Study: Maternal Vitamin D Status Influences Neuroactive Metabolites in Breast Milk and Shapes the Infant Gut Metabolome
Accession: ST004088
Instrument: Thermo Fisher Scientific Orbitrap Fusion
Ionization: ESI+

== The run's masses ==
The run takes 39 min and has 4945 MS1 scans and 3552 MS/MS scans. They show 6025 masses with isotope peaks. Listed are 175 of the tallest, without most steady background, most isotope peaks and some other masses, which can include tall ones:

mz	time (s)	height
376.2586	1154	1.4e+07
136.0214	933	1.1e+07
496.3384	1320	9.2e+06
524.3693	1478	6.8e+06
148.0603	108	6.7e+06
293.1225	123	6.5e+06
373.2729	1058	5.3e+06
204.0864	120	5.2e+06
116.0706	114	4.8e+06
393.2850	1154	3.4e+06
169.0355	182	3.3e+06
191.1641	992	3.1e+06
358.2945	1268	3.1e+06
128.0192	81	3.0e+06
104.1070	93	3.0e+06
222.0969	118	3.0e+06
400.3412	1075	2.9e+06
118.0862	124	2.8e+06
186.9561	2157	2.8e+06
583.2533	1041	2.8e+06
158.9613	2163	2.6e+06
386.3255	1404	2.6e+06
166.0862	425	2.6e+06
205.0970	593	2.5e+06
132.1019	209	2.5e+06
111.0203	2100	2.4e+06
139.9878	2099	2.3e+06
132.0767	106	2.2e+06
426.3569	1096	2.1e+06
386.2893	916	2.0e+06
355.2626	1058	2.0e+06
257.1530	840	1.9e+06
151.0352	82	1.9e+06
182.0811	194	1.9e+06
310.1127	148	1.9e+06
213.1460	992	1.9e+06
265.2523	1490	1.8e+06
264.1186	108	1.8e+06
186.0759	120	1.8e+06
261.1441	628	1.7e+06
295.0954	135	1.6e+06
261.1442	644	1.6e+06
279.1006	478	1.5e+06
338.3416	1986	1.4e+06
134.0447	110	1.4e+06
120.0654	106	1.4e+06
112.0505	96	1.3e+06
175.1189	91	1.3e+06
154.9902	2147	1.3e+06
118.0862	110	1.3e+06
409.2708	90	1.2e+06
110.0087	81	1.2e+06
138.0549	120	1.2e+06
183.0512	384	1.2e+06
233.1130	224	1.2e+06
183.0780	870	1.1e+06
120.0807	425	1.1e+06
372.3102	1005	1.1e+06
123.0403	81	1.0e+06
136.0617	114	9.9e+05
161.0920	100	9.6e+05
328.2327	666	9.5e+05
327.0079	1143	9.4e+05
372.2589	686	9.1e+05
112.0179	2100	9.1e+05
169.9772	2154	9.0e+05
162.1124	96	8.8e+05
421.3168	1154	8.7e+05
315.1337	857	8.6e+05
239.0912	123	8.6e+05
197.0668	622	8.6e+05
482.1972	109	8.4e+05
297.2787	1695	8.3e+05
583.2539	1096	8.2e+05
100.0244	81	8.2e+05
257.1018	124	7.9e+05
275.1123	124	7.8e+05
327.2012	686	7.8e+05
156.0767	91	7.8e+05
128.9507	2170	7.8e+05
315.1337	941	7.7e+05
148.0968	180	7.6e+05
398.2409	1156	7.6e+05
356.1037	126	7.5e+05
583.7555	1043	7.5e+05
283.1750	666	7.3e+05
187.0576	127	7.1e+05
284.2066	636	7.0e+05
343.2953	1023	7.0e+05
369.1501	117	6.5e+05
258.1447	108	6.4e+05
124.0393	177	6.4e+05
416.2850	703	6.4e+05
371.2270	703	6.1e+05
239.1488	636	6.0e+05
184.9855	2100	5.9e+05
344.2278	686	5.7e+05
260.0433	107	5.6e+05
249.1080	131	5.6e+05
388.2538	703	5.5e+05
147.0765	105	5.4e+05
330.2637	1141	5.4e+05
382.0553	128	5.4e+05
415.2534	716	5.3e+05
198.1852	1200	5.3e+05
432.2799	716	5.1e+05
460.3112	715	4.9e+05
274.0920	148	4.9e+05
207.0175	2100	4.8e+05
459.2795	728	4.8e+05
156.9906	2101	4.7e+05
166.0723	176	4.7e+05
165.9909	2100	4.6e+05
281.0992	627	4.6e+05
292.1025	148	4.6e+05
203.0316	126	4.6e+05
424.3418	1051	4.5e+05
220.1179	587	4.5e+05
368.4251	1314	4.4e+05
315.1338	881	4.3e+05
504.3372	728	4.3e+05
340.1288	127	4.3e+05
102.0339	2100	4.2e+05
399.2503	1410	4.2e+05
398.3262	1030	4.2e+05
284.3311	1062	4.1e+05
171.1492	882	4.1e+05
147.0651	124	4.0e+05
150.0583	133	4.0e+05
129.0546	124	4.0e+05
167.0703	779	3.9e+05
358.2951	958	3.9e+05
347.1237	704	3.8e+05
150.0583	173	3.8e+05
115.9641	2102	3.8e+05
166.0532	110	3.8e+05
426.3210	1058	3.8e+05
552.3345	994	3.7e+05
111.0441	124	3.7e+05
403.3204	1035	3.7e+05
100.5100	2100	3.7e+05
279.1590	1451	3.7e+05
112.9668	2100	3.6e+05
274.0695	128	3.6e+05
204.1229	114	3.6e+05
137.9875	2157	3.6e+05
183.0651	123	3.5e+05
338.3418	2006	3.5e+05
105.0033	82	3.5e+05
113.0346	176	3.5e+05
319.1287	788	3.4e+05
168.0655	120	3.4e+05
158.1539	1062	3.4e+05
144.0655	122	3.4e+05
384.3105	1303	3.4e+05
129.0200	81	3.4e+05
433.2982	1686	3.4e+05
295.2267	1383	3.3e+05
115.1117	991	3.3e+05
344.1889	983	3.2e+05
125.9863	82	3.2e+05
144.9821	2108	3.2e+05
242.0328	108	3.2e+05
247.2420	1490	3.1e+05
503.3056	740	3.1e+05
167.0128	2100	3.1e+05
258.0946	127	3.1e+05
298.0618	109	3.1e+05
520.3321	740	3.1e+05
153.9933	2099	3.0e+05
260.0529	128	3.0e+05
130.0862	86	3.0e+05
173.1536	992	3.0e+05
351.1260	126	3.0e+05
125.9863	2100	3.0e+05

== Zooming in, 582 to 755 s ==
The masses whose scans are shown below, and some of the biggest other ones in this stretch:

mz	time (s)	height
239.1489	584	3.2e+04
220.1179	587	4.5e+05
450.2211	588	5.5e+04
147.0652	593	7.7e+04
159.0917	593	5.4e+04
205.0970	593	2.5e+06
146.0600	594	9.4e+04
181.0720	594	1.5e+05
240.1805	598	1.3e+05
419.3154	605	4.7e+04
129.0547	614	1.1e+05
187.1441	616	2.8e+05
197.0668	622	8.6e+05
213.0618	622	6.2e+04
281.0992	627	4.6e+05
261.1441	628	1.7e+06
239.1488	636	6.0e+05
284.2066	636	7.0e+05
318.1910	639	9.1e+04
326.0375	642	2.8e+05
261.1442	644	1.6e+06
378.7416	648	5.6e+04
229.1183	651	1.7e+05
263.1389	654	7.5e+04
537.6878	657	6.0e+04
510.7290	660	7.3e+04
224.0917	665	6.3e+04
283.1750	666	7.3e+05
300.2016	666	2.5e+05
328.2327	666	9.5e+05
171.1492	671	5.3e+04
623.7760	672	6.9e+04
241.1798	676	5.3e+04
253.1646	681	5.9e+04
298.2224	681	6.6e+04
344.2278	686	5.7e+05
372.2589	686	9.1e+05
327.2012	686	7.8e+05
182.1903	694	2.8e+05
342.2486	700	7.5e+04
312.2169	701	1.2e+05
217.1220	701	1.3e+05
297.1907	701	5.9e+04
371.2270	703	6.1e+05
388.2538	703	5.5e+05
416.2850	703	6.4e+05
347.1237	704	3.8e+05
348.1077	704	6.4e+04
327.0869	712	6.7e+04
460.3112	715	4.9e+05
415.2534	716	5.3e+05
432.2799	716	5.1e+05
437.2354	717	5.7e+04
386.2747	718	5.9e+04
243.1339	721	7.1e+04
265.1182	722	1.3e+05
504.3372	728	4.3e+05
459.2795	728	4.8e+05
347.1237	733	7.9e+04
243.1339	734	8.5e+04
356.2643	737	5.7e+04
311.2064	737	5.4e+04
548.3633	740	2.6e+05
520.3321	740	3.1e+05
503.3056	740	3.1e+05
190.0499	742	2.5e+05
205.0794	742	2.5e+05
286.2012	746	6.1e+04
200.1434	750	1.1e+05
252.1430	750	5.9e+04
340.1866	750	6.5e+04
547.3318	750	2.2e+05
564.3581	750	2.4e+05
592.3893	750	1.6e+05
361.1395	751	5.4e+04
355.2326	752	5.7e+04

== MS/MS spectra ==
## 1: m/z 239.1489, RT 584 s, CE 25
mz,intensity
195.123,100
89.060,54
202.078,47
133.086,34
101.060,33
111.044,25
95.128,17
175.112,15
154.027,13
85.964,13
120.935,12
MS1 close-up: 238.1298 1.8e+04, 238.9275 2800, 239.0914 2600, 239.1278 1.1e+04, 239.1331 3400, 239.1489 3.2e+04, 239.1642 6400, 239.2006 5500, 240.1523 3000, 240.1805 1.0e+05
Tentative composition C10H23O6+. (p = 0.83) The spectrum may be mixed.
Candidates for C10H22O6 [M+H]+, with the chance of each: pentaethylene glycol, OCCOCCOCCOCCOCCO: 50%; not listed: 50%
Peak formulas, by exact mass: 195.123 C8H19O5+ (C2H4O lost); 133.086 C6H13O3+; 111.044 C6H7O2+; 101.060 C5H9O2+; 89.060 C4H9O2+

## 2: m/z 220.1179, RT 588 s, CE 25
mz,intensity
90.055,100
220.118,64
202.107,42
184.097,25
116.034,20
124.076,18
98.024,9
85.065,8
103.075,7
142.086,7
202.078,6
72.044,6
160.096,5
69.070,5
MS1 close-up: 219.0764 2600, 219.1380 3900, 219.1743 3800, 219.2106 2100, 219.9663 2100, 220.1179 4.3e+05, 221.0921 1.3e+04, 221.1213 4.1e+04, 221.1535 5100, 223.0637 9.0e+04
[M+H]+ of pantothenic acid (C9H17NO5); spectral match. CC(C)(CO)C(O)C(=O)NCCC(=O)O.
Peak formulas, by exact mass: 220.118 C9H18NO5+ precursor; 202.107 C9H16NO4+ (H2O lost); 184.097 C9H14NO3+ (2 H2O lost); 160.096 C7H14NO3+ (*CNC(=O)C(O)C(C)(C)CO); 142.086 C7H12NO2+ (C2H6O3 lost); 124.076 C7H10NO+; 116.034 C4H6NO3+ (*C(=O)NCCC(=O)O); 103.075 C5H11O2+ (*C(O)C(C)(C)CO); 98.024 C4H4NO2+; 90.055 C3H8NO2+; 85.065 C5H9O+; 72.044 C3H6NO+; 69.070 C5H9+

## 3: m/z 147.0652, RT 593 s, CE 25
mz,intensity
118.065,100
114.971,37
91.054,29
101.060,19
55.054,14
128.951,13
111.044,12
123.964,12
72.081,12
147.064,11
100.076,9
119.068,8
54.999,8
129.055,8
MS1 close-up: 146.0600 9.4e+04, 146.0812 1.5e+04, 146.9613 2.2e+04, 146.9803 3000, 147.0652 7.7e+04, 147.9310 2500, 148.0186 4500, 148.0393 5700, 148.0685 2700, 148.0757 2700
The ion is C6H11O4+. Some main peaks are unassigned, so the spectrum may be mixed.

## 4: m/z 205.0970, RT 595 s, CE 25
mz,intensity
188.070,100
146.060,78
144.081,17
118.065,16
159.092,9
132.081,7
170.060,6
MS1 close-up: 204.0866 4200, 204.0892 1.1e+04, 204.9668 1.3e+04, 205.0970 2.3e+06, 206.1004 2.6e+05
Level 2: Tryptophan | C11H12N2O2 | [M+H]+ | NC(Cc1c[nH]c2ccccc12)C(=O)O Could also be O=C(O)CNCc1c[nH]c2ccccc12.
Peak formulas, by exact mass: 188.070 C11H10NO2+ (NH3 lost); 170.060 C11H8NO+ (H2O + NH3 lost); 159.092 C10H11N2+ (CH2O2 lost); 146.060 C9H8NO+ (C2H5NO lost); 144.081 C10H10N+ (CH3NO2 lost); 132.081 C9H10N+ (C2H3NO2 lost); 118.065 C8H8N+ (C3H5NO2 lost)

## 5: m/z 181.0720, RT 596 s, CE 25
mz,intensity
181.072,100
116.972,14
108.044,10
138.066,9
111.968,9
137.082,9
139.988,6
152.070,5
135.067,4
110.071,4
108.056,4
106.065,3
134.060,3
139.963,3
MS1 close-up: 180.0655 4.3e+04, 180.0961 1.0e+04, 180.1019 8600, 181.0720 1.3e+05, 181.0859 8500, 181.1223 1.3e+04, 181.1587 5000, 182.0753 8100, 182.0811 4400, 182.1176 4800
The ion is C7H9N4O2+.

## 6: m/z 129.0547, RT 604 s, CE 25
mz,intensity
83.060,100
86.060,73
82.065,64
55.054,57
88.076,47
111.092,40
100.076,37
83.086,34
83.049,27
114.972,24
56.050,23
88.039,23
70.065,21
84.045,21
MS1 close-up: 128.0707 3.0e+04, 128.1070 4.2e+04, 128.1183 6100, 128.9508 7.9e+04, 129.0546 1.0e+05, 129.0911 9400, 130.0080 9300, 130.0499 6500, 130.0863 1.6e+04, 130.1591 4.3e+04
Precursor loses C2H2O3 to 55.054. Low-mass fragments fit 88.039 C3H6NO2+, 84.045 C4H6NO+, 83.060 C4H7N2+, 83.049 C5H7O+, 56.050 C3H6N+, 55.054 C4H7+. The spectrum may be mixed.

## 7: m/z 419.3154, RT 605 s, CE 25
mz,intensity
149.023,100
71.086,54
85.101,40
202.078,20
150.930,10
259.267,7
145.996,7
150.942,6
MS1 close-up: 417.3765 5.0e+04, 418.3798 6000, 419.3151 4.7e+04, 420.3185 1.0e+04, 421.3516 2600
Likely Diisononyl phthalate, CC(C)CCCCCCOC(=O)c1ccccc1C(=O)OCCCCCCC(C)C or a close isomer (C26H42O4, [M+H]+). (p = 0.82). Class: Benzene and substituted derivatives.
Candidates for C26H42O4 [M+H]+, with the chance of each: Diisononyl phthalate, CC(C)CCCCCCOC(=O)c1ccccc1C(=O)OCCCCCCC(C)C: 21%; Bis(3,5,5-trimethylhexyl) phthalate, CC(CCOC(=O)c1ccccc1C(=O)OCCC(C)CC(C)(C)C)CC(C)(C)C: 9%; bis(2,4-dimethylheptyl) benzene-1,2-dicarboxylate, CCCC(C)CC(C)COC(=O)c1ccccc1C(=O)OCC(C)CC(C)CCC: 5%; Dinonyl phthalate, CCCCCCCCCOC(=O)c1ccccc1C(=O)OCCCCCCCCC: 4%; not listed: 61%
Peak formulas, by exact mass: 149.023 C8H5O3+; 85.101 C6H13+; 71.086 C5H11+

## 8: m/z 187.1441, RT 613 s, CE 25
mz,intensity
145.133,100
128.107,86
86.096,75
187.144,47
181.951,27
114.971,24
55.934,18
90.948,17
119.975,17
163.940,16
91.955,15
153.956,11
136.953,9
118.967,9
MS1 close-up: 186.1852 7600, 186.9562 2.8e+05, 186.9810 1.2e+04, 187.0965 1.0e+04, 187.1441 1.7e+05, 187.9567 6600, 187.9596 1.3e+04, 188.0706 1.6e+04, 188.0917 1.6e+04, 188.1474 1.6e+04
C9H18N2O2, seen as [M+H]+; assigned to N-(5-acetamidopentyl)acetamide, CC(=O)NCCCCCNC(C)=O. (p = 0.91). Class: Carboxylic acids and derivatives.
Candidates for C9H18N2O2 [M+H]+, with the chance of each: N-(5-acetamidopentyl)acetamide, CC(=O)NCCCCCNC(C)=O: 91%; not listed: 9%
Peak formulas, by exact mass: 187.144 C9H19N2O2+ precursor; 145.133 C7H17N2O+ (C2H2O lost); 128.107 C7H14NO+ (*CCCCCNC(C)=O); 86.096 C5H12N+

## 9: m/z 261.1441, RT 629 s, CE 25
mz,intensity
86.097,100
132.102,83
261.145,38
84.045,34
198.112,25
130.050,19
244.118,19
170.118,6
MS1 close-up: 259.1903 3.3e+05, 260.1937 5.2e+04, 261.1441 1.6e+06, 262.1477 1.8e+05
[M+H]+ of gamma-Glutamylleucine (C11H20N2O5); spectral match. CC(C)CC(N=C(O)CCC(N)C(=O)O)C(=O)O A positional isomer or stereoisomer could give the same spectrum.
Peak formulas, by exact mass: 261.145 C11H21N2O5+ precursor; 244.118 C11H18NO5+ (NH3 lost); 198.112 C10H16NO3+ (CH5NO2 lost); 170.118 C9H16NO2+ (C2H5NO3 lost); 132.102 C6H14NO2+; 130.050 C5H8NO3+; 86.097 C5H12N+; 84.045 C4H6NO+

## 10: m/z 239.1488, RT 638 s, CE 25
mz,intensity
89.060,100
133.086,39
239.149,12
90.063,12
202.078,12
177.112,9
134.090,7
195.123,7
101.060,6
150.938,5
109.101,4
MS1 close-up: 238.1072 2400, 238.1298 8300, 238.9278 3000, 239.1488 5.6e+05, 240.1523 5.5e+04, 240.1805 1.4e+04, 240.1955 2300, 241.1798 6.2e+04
The ion is C10H23O6+. May be an in-source fragment. (p = 0.92).
Peak formulas, by exact mass: 239.149 C10H23O6+ precursor; 195.123 C8H19O5+ (C2H4O lost); 177.112 C8H17O4+ (C2H6O2 lost); 133.086 C6H13O3+; 109.101 C8H13+; 101.060 C5H9O2+; 89.060 C4H9O2+

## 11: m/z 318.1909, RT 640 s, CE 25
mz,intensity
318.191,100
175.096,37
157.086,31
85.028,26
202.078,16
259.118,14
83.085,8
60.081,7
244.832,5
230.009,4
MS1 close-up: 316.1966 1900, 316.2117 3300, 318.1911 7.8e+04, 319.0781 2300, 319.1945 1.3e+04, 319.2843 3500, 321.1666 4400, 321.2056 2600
acylcarnitine; CAR 8:1;O2; C15H27NO6; [M+H]+.
Peak formulas, by exact mass: 318.191 C15H28NO6+ precursor; 259.118 C12H19O6+ (C3H9N lost); 175.096 C8H15O4+; 157.086 C8H13O3+; 85.028 C4H5O2+; 83.085 C6H11+; 60.081 C3H10N+

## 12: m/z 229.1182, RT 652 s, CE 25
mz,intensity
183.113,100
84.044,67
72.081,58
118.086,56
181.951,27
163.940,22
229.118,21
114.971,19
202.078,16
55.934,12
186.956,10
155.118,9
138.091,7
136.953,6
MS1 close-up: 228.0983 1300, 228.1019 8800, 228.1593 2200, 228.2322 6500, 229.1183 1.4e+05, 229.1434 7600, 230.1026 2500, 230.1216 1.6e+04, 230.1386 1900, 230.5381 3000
The ion is C10H17N2O4+. (p = 1.00).
Candidates, with the chance of each: H-glu-val-oh, CC(C)C(NC(=O)C(N)CCC(=O)O)C(=O)O as [M+H-H2O]+: 18%; Pyroglutamylvaline, CC(C)C(NC(=O)C1CCC(=O)N1)C(=O)O as [M+H]+: 15%; not listed: 67%
Peak formulas, by exact mass: 229.118 C10H17N2O4+ precursor; 183.113 C9H15N2O2+ (CH2O2 lost); 155.118 C8H15N2O+ (C2H2O3 lost); 138.091 C8H12NO+ (C2H5NO3 lost); 118.086 C5H12NO2+; 84.044 C4H6NO+; 72.081 C4H10N+

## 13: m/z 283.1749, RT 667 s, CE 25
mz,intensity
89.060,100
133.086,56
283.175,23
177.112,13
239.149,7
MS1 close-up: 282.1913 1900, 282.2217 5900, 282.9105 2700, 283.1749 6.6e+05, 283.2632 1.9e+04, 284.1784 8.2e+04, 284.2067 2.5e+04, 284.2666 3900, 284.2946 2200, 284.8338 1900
Level 2: Hexaethylene glycol | C12H26O7 | [M+H]+ | OCCOCCOCCOCCOCCOCCO. (Organooxygen compounds).
Peak formulas, by exact mass: 283.175 C12H27O7+ precursor; 239.149 C10H23O6+ (C2H4O lost); 177.112 C8H17O4+ (*CCOCCOCCOCCO); 133.086 C6H13O3+ (*CCOCCOCCO); 89.060 C4H9O2+ (*CCOCCO)

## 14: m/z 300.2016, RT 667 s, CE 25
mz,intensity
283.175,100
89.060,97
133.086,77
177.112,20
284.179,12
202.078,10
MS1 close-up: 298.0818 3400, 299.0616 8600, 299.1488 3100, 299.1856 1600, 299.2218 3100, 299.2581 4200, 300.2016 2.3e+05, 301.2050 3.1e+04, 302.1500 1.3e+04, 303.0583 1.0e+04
Elutes with scan 13, and together they fit one molecule, C12H26O7, as [M+H]+ there and [M+NH4]+ here. C12H26O7, seen as [M+NH4]+; assigned to Hexaethylene glycol, OCCOCCOCCOCCOCCOCCO. (p = 0.93). Class: Organooxygen compounds.
Candidates for C12H26O7 [M+NH4]+, with the chance of each: Hexaethylene glycol, OCCOCCOCCOCCOCCOCCO: 93%; not listed: 7%
Peak formulas, by exact mass: 283.175 C12H27O7+ (NH3 lost); 133.086 C6H13O3+ (*CCOCCOCCO); 89.060 C4H9O2+ (*CCOCCO)

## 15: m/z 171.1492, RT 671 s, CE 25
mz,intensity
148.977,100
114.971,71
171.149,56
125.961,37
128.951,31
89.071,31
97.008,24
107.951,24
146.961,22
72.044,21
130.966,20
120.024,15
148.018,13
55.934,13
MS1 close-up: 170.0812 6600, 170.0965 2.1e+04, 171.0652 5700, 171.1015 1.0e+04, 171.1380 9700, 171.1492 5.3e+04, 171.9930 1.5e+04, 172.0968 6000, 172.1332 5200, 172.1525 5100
Tentative composition C9H19N2O+. Some main peaks are unassigned, so the spectrum may be mixed.

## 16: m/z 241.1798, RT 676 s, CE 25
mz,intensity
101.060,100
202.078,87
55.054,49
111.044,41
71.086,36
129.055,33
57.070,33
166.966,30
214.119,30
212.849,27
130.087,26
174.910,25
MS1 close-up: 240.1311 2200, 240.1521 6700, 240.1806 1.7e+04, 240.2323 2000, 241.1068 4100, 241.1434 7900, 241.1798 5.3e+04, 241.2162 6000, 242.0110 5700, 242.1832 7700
The ion is C14H25O3+. (p = 0.99).
Peak formulas, by exact mass: 129.055 C6H9O3+; 111.044 C6H7O2+; 101.060 C5H9O2+; 71.086 C5H11+; 57.070 C4H9+; 55.054 C4H7+

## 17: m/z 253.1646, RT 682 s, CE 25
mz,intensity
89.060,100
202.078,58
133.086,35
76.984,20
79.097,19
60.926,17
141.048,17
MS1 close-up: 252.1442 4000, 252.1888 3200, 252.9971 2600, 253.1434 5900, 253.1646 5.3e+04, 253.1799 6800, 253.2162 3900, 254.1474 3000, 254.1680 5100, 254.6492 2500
Ion C11H25O6+, likely [M+H]+ of C11H24O6; structure open. (p = 0.95). Class: Organooxygen compounds.
Peak formulas, by exact mass: 133.086 C6H13O3+; 89.060 C4H9O2+

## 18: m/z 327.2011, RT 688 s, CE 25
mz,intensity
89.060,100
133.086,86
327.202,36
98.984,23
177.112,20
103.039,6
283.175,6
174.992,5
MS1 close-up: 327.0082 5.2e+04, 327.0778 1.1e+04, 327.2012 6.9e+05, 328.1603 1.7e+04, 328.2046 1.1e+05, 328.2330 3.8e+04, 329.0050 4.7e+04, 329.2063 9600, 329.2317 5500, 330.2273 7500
The ion is C14H31O8+. (p = 1.00).
Peak formulas, by exact mass: 327.202 C14H31O8+ precursor; 283.175 C12H27O7+ (C2H4O lost); 177.112 C8H17O4+; 133.086 C6H13O3+; 103.039 C4H7O3+; 89.060 C4H9O2+

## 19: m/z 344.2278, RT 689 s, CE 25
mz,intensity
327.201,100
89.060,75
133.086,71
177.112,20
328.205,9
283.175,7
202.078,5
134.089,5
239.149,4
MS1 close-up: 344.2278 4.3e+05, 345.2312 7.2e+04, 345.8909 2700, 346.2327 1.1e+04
C14H30O8, seen as [M+NH4]+; assigned to heptaethylene glycol, OCCOCCOCCOCCOCCOCCOCCO. (p = 0.95).
Candidates for C14H30O8 [M+NH4]+, with the chance of each: heptaethylene glycol, OCCOCCOCCOCCOCCOCCOCCO: 95%; not listed: 5%
Peak formulas, by exact mass: 327.201 C14H31O8+ (NH3 lost); 283.175 C12H27O7+ (*OCCOCCOCCOCCOCCOCCO); 239.149 C10H23O6+ (*OCCOCCOCCOCCOCCO); 177.112 C8H17O4+ (*CCOCCOCCOCCO); 133.086 C6H13O3+ (*CCOCCOCCO); 89.060 C4H9O2+ (*CCOCCO)

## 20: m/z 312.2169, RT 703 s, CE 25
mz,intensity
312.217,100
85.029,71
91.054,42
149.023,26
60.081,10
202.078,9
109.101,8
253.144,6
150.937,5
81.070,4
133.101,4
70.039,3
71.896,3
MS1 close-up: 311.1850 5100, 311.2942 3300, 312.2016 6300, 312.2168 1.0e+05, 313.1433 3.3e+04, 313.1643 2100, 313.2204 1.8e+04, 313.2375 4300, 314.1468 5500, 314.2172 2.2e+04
Fragments are those of a acylcarnitine. Mass fits CAR 10:2, C17H29NO4, as [M+H]+. The chain is known only by its carbons and double bonds.
Peak formulas, by exact mass: 312.217 C17H30NO4+ precursor; 253.144 C14H21O4+ (C3H9N lost); 149.023 C8H5O3+; 133.101 C10H13+; 109.101 C8H13+; 91.054 C7H7+; 85.029 C4H5O2+; 81.070 C6H9+; 60.081 C3H10N+

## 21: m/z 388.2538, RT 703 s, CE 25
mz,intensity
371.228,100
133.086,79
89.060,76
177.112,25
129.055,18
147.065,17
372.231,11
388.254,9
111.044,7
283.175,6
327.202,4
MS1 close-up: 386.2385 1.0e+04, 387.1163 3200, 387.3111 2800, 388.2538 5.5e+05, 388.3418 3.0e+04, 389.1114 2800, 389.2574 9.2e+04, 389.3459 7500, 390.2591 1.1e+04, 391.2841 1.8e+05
C16H34O9, seen as [M+NH4]+; assigned to Octaethylene glycol, OCCOCCOCCOCCOCCOCCOCCOCCO. (p = 0.90). Class: Organooxygen compounds.
Candidates for C16H34O9 [M+NH4]+, with the chance of each: Octaethylene glycol, OCCOCCOCCOCCOCCOCCOCCOCCO: 90%; not listed: 10%
Peak formulas, by exact mass: 388.254 C16H38NO9+ precursor; 371.228 C16H35O9+ (NH3 lost); 327.202 C14H31O8+ (*OCCOCCOCCOCCOCCOCCOCCO); 283.175 C12H27O7+ (*OCCOCCOCCOCCOCCOCCO); 177.112 C8H17O4+ (*CCOCCOCCOCCO); 147.065 C6H11O4+; 133.086 C6H13O3+ (*CCOCCOCCO); 129.055 C6H9O3+; 111.044 C6H7O2+; 89.060 C4H9O2+ (*CCOCCO)

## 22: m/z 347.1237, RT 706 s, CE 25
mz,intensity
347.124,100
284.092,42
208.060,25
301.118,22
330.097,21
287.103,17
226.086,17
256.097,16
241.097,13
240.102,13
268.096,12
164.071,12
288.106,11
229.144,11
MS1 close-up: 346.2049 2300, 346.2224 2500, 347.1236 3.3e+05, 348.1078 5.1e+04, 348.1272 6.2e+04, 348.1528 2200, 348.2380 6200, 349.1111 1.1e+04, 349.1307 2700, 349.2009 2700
Tentative composition C17H19N2O6+. (p = 0.84).
Peak formulas, by exact mass: 347.124 C17H19N2O6+ precursor; 330.097 C17H16NO6+ (NH3 lost); 301.118 C16H17N2O4+ (CH2O2 lost); 287.103 C15H15N2O4+ (C2H4O2 lost); 284.092 C16H14NO4+ (CH5NO2 lost); 268.096 C16H14NO3+ (CH5NO3 lost); 256.097 C15H14NO3+ (C2H5NO3 lost); 241.097 C14H13N2O2+; 240.102 C15H14NO2+; 226.086 C14H12NO2+; 208.060 C10H10NO4+; 164.071 C9H10NO2+

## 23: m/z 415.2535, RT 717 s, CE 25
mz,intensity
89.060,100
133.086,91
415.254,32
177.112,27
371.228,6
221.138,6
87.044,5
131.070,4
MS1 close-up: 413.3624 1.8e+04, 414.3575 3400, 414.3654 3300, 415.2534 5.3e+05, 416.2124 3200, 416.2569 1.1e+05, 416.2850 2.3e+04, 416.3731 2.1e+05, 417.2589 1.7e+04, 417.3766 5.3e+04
[M+H]+ of Nonaethylene glycol (C18H38O10); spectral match. OCCOCCOCCOCCOCCOCCOCCOCCOCCO Stereochemistry is not determined. Class: Organic oxygen compounds / Organooxygen compounds.
Peak formulas, by exact mass: 415.254 C18H39O10+ precursor; 371.228 C16H35O9+ (C2H4O lost); 221.138 C10H21O5+ (*CCOCCOCCOCCOCCO); 177.112 C8H17O4+ (*CCOCCOCCOCCO); 133.086 C6H13O3+ (*CCOCCOCCO); 131.070 C6H11O3+; 89.060 C4H9O2+ (*CCOCCO); 87.044 C4H7O2+

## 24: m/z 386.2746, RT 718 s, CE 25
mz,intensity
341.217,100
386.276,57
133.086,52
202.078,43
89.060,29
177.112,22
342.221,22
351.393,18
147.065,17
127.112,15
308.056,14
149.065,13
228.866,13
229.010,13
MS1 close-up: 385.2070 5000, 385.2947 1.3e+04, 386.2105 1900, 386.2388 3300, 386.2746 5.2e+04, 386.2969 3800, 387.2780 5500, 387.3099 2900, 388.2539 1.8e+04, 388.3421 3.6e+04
Tentative composition C17H40NO8+. The call may need more than this one scan. (p = 0.59).
Peak formulas, by exact mass: 386.276 C17H40NO8+ precursor; 341.217 C15H33O8+ (C2H7N lost); 177.112 C8H17O4+; 147.065 C6H11O4+; 133.086 C6H13O3+; 127.112 C8H15O+; 89.060 C4H9O2+

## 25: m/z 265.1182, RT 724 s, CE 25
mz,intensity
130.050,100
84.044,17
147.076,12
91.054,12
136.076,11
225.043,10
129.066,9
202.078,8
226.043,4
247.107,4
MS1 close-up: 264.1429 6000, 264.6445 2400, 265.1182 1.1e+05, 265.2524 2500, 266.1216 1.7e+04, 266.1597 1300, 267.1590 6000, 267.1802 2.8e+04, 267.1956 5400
Neutral formula C13H16N2O4 ([M+H]+); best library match Phenylacetylglutamine, SMILES NC(=O)CCC(NC(=O)Cc1ccccc1)C(=O)O.
Peak formulas, by exact mass: 247.107 C13H15N2O3+ (H2O lost); 147.076 C5H11N2O3+ (*NC(CCC(N)=O)C(=O)O); 136.076 C8H10NO+ (*NC(=O)Cc1ccccc1); 130.050 C5H8NO3+ (*C(CCC(N)=O)C(=O)O); 129.066 C5H9N2O2+; 91.054 C7H7+ benzyl/tropylium; 84.044 C4H6NO+

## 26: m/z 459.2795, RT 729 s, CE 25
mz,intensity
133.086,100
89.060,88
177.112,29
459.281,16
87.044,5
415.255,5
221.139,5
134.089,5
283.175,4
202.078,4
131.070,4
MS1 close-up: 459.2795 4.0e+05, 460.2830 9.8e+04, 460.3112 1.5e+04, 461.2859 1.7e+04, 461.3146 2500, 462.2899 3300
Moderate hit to decaethylene glycol, O(CCOCCOCCOCCO)CCOCCOCCOCCOCCOCCO; C20H42O11 as [M+H]+. The formula is firmer than the structure. Class: Organic oxygen compounds / Organooxygen compounds.
Peak formulas, by exact mass: 459.281 C20H43O11+ precursor; 415.255 C18H39O10+ (C2H4O lost); 283.175 C12H27O7+; 221.139 C10H21O5+; 177.112 C8H17O4+; 133.086 C6H13O3+; 131.070 C6H11O3+; 89.060 C4H9O2+; 87.044 C4H7O2+

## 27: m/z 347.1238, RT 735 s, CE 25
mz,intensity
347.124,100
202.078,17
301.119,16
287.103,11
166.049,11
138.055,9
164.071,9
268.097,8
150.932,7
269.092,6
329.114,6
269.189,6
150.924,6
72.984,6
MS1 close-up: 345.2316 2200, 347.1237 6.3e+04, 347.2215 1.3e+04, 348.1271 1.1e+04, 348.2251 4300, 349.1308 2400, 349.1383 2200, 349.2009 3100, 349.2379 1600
Tentative composition C17H19N2O6+. (p = 0.83).
Peak formulas, by exact mass: 347.124 C17H19N2O6+ precursor; 329.114 C17H17N2O5+ (H2O lost); 301.119 C16H17N2O4+ (CH2O2 lost); 287.103 C15H15N2O4+ (C2H4O2 lost); 269.092 C15H13N2O3+ (C2H6O3 lost); 268.097 C16H14NO3+ (CH5NO3 lost); 166.049 C8H8NO3+; 164.071 C9H10NO2+; 138.055 C7H8NO2+

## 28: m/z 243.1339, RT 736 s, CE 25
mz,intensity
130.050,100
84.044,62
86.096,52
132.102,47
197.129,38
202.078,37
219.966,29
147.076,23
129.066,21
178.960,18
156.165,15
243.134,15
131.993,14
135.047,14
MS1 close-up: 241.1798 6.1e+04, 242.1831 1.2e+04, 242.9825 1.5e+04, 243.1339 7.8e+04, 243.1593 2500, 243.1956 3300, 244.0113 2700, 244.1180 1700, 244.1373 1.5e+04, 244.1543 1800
The ion is C11H19N2O4+. (p = 1.00). Class: Carboxylic acids and derivatives.
Peak formulas, by exact mass: 243.134 C11H19N2O4+ precursor; 197.129 C10H17N2O2+ (CH2O2 lost); 147.076 C5H11N2O3+ (C6H8O lost); 132.102 C6H14NO2+; 130.050 C5H8NO3+; 129.066 C5H9N2O2+; 86.096 C5H12N+; 84.044 C4H6NO+

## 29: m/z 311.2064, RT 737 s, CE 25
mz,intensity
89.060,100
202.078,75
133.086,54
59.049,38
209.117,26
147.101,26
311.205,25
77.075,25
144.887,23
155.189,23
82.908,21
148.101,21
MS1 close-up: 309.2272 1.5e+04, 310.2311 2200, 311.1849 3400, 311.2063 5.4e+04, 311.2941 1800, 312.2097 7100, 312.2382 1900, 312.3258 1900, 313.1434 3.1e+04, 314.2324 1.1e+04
Tentative composition C14H31O7+. (p = 0.72).
Peak formulas, by exact mass: 311.205 C14H31O7+ precursor; 209.117 C12H17O3+; 147.101 C7H15O3+; 133.086 C6H13O3+; 89.060 C4H9O2+; 59.049 C3H7O+

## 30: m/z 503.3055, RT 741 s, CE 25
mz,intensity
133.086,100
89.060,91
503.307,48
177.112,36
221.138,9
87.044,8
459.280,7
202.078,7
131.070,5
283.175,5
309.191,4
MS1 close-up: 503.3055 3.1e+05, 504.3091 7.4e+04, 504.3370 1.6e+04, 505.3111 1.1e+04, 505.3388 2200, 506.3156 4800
[M+H]+, C22H46O12, O(CCOCCOCCOCCOCCO)CCOCCOCCOCCOCCOCCO, undecaethylene glycol [level 2].
Peak formulas, by exact mass: 503.307 C22H47O12+ precursor; 459.280 C20H43O11+ (C2H4O lost); 283.175 C12H27O7+ (*OCCOCCOCCOCCOCCOCCO); 221.138 C10H21O5+ (*CCOCCOCCOCCOCCO); 177.112 C8H17O4+ (*CCOCCOCCOCCO); 133.086 C6H13O3+ (*CCOCCOCCO); 131.070 C6H11O3+; 89.060 C4H9O2+ (*CCOCCO); 87.044 C4H7O2+

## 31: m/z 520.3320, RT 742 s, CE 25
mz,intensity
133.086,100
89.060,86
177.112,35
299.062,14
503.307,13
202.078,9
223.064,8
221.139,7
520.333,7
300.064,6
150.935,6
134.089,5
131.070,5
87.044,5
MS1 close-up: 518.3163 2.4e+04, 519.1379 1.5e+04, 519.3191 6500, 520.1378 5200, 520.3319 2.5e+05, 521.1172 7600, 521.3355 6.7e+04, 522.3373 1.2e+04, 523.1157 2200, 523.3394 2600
Elutes with scan 30, and the two masses fit one molecule, C22H46O12, as [M+H]+ there and [M+NH4]+ here. Tentative: undecaethylene glycol (C22H46O12, [M+NH4]+), C(O)COCCOCCOCCOCCOCCOCCOCCOCCOCCOCCO, or a close isomer.
Peak formulas, by exact mass: 520.333 C22H50NO12+ precursor; 503.307 C22H47O12+ (NH3 lost); 221.139 C10H21O5+; 177.112 C8H17O4+; 133.086 C6H13O3+; 131.070 C6H11O3+; 89.060 C4H9O2+; 87.044 C4H7O2+

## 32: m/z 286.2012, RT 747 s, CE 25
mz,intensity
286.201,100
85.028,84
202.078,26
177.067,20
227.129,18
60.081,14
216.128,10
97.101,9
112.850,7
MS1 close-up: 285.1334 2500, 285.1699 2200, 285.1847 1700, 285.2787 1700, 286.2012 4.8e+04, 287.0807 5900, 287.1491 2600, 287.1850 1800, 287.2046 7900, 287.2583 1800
Lipid: CAR 8:1 (C15H27NO4, [M+H]+). The chain is known only by its carbons and double bonds.
Peak formulas, by exact mass: 286.201 C15H28NO4+ precursor; 227.129 C12H19O4+ (C3H9N lost); 97.101 C7H13+; 85.028 C4H5O2+; 60.081 C3H10N+

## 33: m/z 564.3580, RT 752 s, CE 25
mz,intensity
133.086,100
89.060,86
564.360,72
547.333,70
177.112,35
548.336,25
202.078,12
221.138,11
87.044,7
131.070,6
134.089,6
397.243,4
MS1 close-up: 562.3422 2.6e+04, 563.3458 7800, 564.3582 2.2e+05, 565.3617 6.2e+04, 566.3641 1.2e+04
Formula C24H50O13, ion [M+NH4]+. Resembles dodecaethylene glycol (C(CO)OCCOCCOCCOCCOCCOCCOCCOCCOCCOCCOCCO) but not peak for peak; possibly an isomer.
Peak formulas, by exact mass: 564.360 C24H54NO13+ precursor; 547.333 C24H51O13+ (NH3 lost); 221.138 C10H21O5+; 177.112 C8H17O4+; 133.086 C6H13O3+; 131.070 C6H11O3+; 89.060 C4H9O2+; 87.044 C4H7O2+

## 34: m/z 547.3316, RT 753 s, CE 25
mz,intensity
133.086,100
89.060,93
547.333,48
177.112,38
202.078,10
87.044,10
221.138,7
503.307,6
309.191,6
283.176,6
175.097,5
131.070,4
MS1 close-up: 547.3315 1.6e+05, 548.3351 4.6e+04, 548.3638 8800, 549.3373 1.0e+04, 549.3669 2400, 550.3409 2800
Elutes with scan 33, and together they fit one molecule, C24H50O13, as [M+NH4]+ there and [M+H]+ here. So this ion is probably C24H51O13+.
Peak formulas, by exact mass: 547.333 C24H51O13+ precursor; 503.307 C22H47O12+ (C2H4O lost); 309.191 C14H29O7+; 283.176 C12H27O7+; 221.138 C10H21O5+; 177.112 C8H17O4+; 175.097 C8H15O4+; 133.086 C6H13O3+; 131.070 C6H11O3+; 89.060 C4H9O2+; 87.044 C4H7O2+

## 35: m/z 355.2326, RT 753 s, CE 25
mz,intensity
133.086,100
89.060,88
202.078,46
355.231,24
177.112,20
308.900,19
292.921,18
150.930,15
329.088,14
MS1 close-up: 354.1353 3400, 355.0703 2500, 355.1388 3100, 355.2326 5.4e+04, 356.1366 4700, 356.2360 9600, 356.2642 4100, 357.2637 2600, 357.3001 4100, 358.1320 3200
Ion C16H35O8+, likely [M+H]+ of C16H34O8; structure open. (p = 0.92). Class: Organooxygen compounds.
Peak formulas, by exact mass: 355.231 C16H35O8+ precursor; 177.112 C8H17O4+; 133.086 C6H13O3+; 89.060 C4H9O2+

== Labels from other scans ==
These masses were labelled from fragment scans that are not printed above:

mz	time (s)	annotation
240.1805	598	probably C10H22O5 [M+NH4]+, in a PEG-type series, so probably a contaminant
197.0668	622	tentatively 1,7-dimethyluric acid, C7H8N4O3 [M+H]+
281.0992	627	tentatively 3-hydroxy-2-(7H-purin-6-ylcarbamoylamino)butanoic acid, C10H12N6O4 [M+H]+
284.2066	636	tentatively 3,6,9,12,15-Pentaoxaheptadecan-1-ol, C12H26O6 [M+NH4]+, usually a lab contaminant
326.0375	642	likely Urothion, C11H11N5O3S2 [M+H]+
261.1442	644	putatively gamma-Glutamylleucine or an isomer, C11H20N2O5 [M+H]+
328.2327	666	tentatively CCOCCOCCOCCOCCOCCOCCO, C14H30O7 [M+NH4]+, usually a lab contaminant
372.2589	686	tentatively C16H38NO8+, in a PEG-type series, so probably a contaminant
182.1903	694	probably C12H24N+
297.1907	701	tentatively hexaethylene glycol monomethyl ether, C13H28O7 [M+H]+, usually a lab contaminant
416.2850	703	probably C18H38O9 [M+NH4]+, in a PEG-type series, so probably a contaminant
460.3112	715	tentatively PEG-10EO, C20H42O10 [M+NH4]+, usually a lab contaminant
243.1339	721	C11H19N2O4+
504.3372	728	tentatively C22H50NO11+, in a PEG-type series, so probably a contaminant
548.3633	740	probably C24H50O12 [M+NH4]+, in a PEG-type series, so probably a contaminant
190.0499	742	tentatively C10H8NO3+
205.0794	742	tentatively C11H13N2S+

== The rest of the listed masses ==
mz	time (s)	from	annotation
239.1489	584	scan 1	tentatively C10H23O6+ (the spectrum may be mixed)
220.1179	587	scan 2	putatively pantothenic acid, C9H17NO5 [M+H]+
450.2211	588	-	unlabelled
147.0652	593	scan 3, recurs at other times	probably C6H11O4+ (the spectrum may be mixed) (perhaps background, or a peak's tail)
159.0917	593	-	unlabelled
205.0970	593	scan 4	putatively Tryptophan or an isomer, C11H12N2O2 [M+H]+
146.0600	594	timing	probably an in-source fragment of the molecule that gives 205.0970 (putatively Tryptophan or an isomer)
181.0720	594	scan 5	probably C7H9N4O2+
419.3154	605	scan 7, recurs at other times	likely Diisononyl phthalate or an isomer, C26H42O4 [M+H]+, usually a lab contaminant (perhaps background, or a peak's tail)
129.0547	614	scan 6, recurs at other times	unlabelled (perhaps background, or a peak's tail)
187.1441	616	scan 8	N-(5-acetamidopentyl)acetamide, C9H18N2O2 [M+H]+
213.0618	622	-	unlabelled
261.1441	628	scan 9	putatively gamma-Glutamylleucine or an isomer, C11H20N2O5 [M+H]+
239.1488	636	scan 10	C10H23O6+, in a PEG-type series, so probably a contaminant
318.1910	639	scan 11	CAR 8:1;O2, C15H27NO6 [M+H]+
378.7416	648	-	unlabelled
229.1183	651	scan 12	C10H17N2O4+
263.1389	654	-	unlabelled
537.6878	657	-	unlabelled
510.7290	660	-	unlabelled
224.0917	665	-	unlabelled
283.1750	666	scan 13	putatively Hexaethylene glycol, C12H26O7 [M+H]+, usually a lab contaminant
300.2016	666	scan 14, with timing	probably [M+NH4]+ of the molecule that gives 283.1750 (putatively Hexaethylene glycol), usually a lab contaminant
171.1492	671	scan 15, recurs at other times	tentatively C9H19N2O+ (the spectrum may be mixed) (perhaps background, or a peak's tail)
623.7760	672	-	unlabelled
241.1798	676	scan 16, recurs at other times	C14H25O3+ (perhaps background, or a peak's tail)
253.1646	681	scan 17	probably C11H24O6 [M+H]+, in a PEG-type series, so probably a contaminant
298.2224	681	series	probably an ethoxylated polymer, one of a series 44.026 Da apart in neutral mass
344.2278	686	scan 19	heptaethylene glycol, C14H30O8 [M+NH4]+, usually a lab contaminant
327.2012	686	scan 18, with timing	probably [M+H]+ of the molecule that gives 344.2278 (heptaethylene glycol), usually a lab contaminant
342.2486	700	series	probably an ethoxylated polymer, one of a series 44.026 Da apart in neutral mass
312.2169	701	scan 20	CAR 10:2, C17H29NO4 [M+H]+
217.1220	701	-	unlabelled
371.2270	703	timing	probably [M+H]+ of the molecule that gives 388.2538 (Octaethylene glycol), usually a lab contaminant
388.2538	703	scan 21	Octaethylene glycol, C16H34O9 [M+NH4]+, usually a lab contaminant
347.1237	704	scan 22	tentatively C17H19N2O6+
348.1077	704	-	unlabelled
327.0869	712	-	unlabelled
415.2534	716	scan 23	putatively Nonaethylene glycol, C18H38O10 [M+H]+, usually a lab contaminant
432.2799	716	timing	probably [M+NH4]+ of the molecule that gives 415.2534 (putatively Nonaethylene glycol), usually a lab contaminant
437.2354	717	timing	probably [M+Na]+ of the molecule that gives 415.2534 (putatively Nonaethylene glycol), usually a lab contaminant
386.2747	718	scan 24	tentatively C17H40NO8+, in a PEG-type series, so probably a contaminant
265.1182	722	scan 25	putatively Phenylacetylglutamine, C13H16N2O4 [M+H]+
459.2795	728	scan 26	tentatively decaethylene glycol or an isomer, C20H42O11 [M+H]+, usually a lab contaminant
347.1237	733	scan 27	tentatively C17H19N2O6+
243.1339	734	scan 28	C11H19N2O4+
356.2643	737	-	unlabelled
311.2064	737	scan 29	tentatively C14H31O7+, in a PEG-type series, so probably a contaminant
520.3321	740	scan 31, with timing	probably [M+NH4]+ of the molecule that gives 503.3056 (putatively undecaethylene glycol), usually a lab contaminant
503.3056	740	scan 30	putatively undecaethylene glycol, C22H46O12 [M+H]+, usually a lab contaminant
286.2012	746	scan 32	CAR 8:1, C15H27NO4 [M+H]+
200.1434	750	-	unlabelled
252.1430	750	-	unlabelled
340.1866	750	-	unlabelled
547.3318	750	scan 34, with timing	probably [M+H]+ of the molecule that gives 564.3581 (tentatively dodecaethylene glycol or an isomer), usually a lab contaminant
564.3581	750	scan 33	tentatively dodecaethylene glycol or an isomer, C24H50O13 [M+NH4]+, usually a lab contaminant
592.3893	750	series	probably an ethoxylated polymer, one of a series 44.026 Da apart in neutral mass
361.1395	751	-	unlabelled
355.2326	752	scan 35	probably C16H34O8 [M+H]+, in a PEG-type series, so probably a contaminant

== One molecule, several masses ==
- At 593 s, 2 masses probably come from one molecule, putatively Tryptophan or an isomer (C11H12N2O2): 205.0970 [M+H]+ and 146.0600 fragment.
- At 666 s, 2 masses probably come from one molecule, putatively Hexaethylene glycol (C12H26O7), usually a lab contaminant: 283.1750 [M+H]+ and 300.2016 [M+NH4]+.
- At 686 s, 2 masses probably come from one molecule, heptaethylene glycol (C14H30O8), usually a lab contaminant: 344.2278 [M+NH4]+ and 327.2012 [M+H]+.
- At 703 s, 2 masses probably come from one molecule, Octaethylene glycol (C16H34O9), usually a lab contaminant: 388.2538 [M+NH4]+ and 371.2270 [M+H]+.
- At 716 s, 3 masses probably come from one molecule, putatively Nonaethylene glycol (C18H38O10), usually a lab contaminant: 415.2534 [M+H]+, 437.2354 [M+Na]+ and 432.2799 [M+NH4]+.
- At 740 s, 2 masses probably come from one molecule, putatively undecaethylene glycol (C22H46O12), usually a lab contaminant: 503.3056 [M+H]+ and 520.3321 [M+NH4]+.
- At 750 s, 2 masses probably come from one molecule, tentatively dodecaethylene glycol or an isomer (C24H50O13), usually a lab contaminant: 564.3581 [M+NH4]+ and 547.3318 [M+H]+.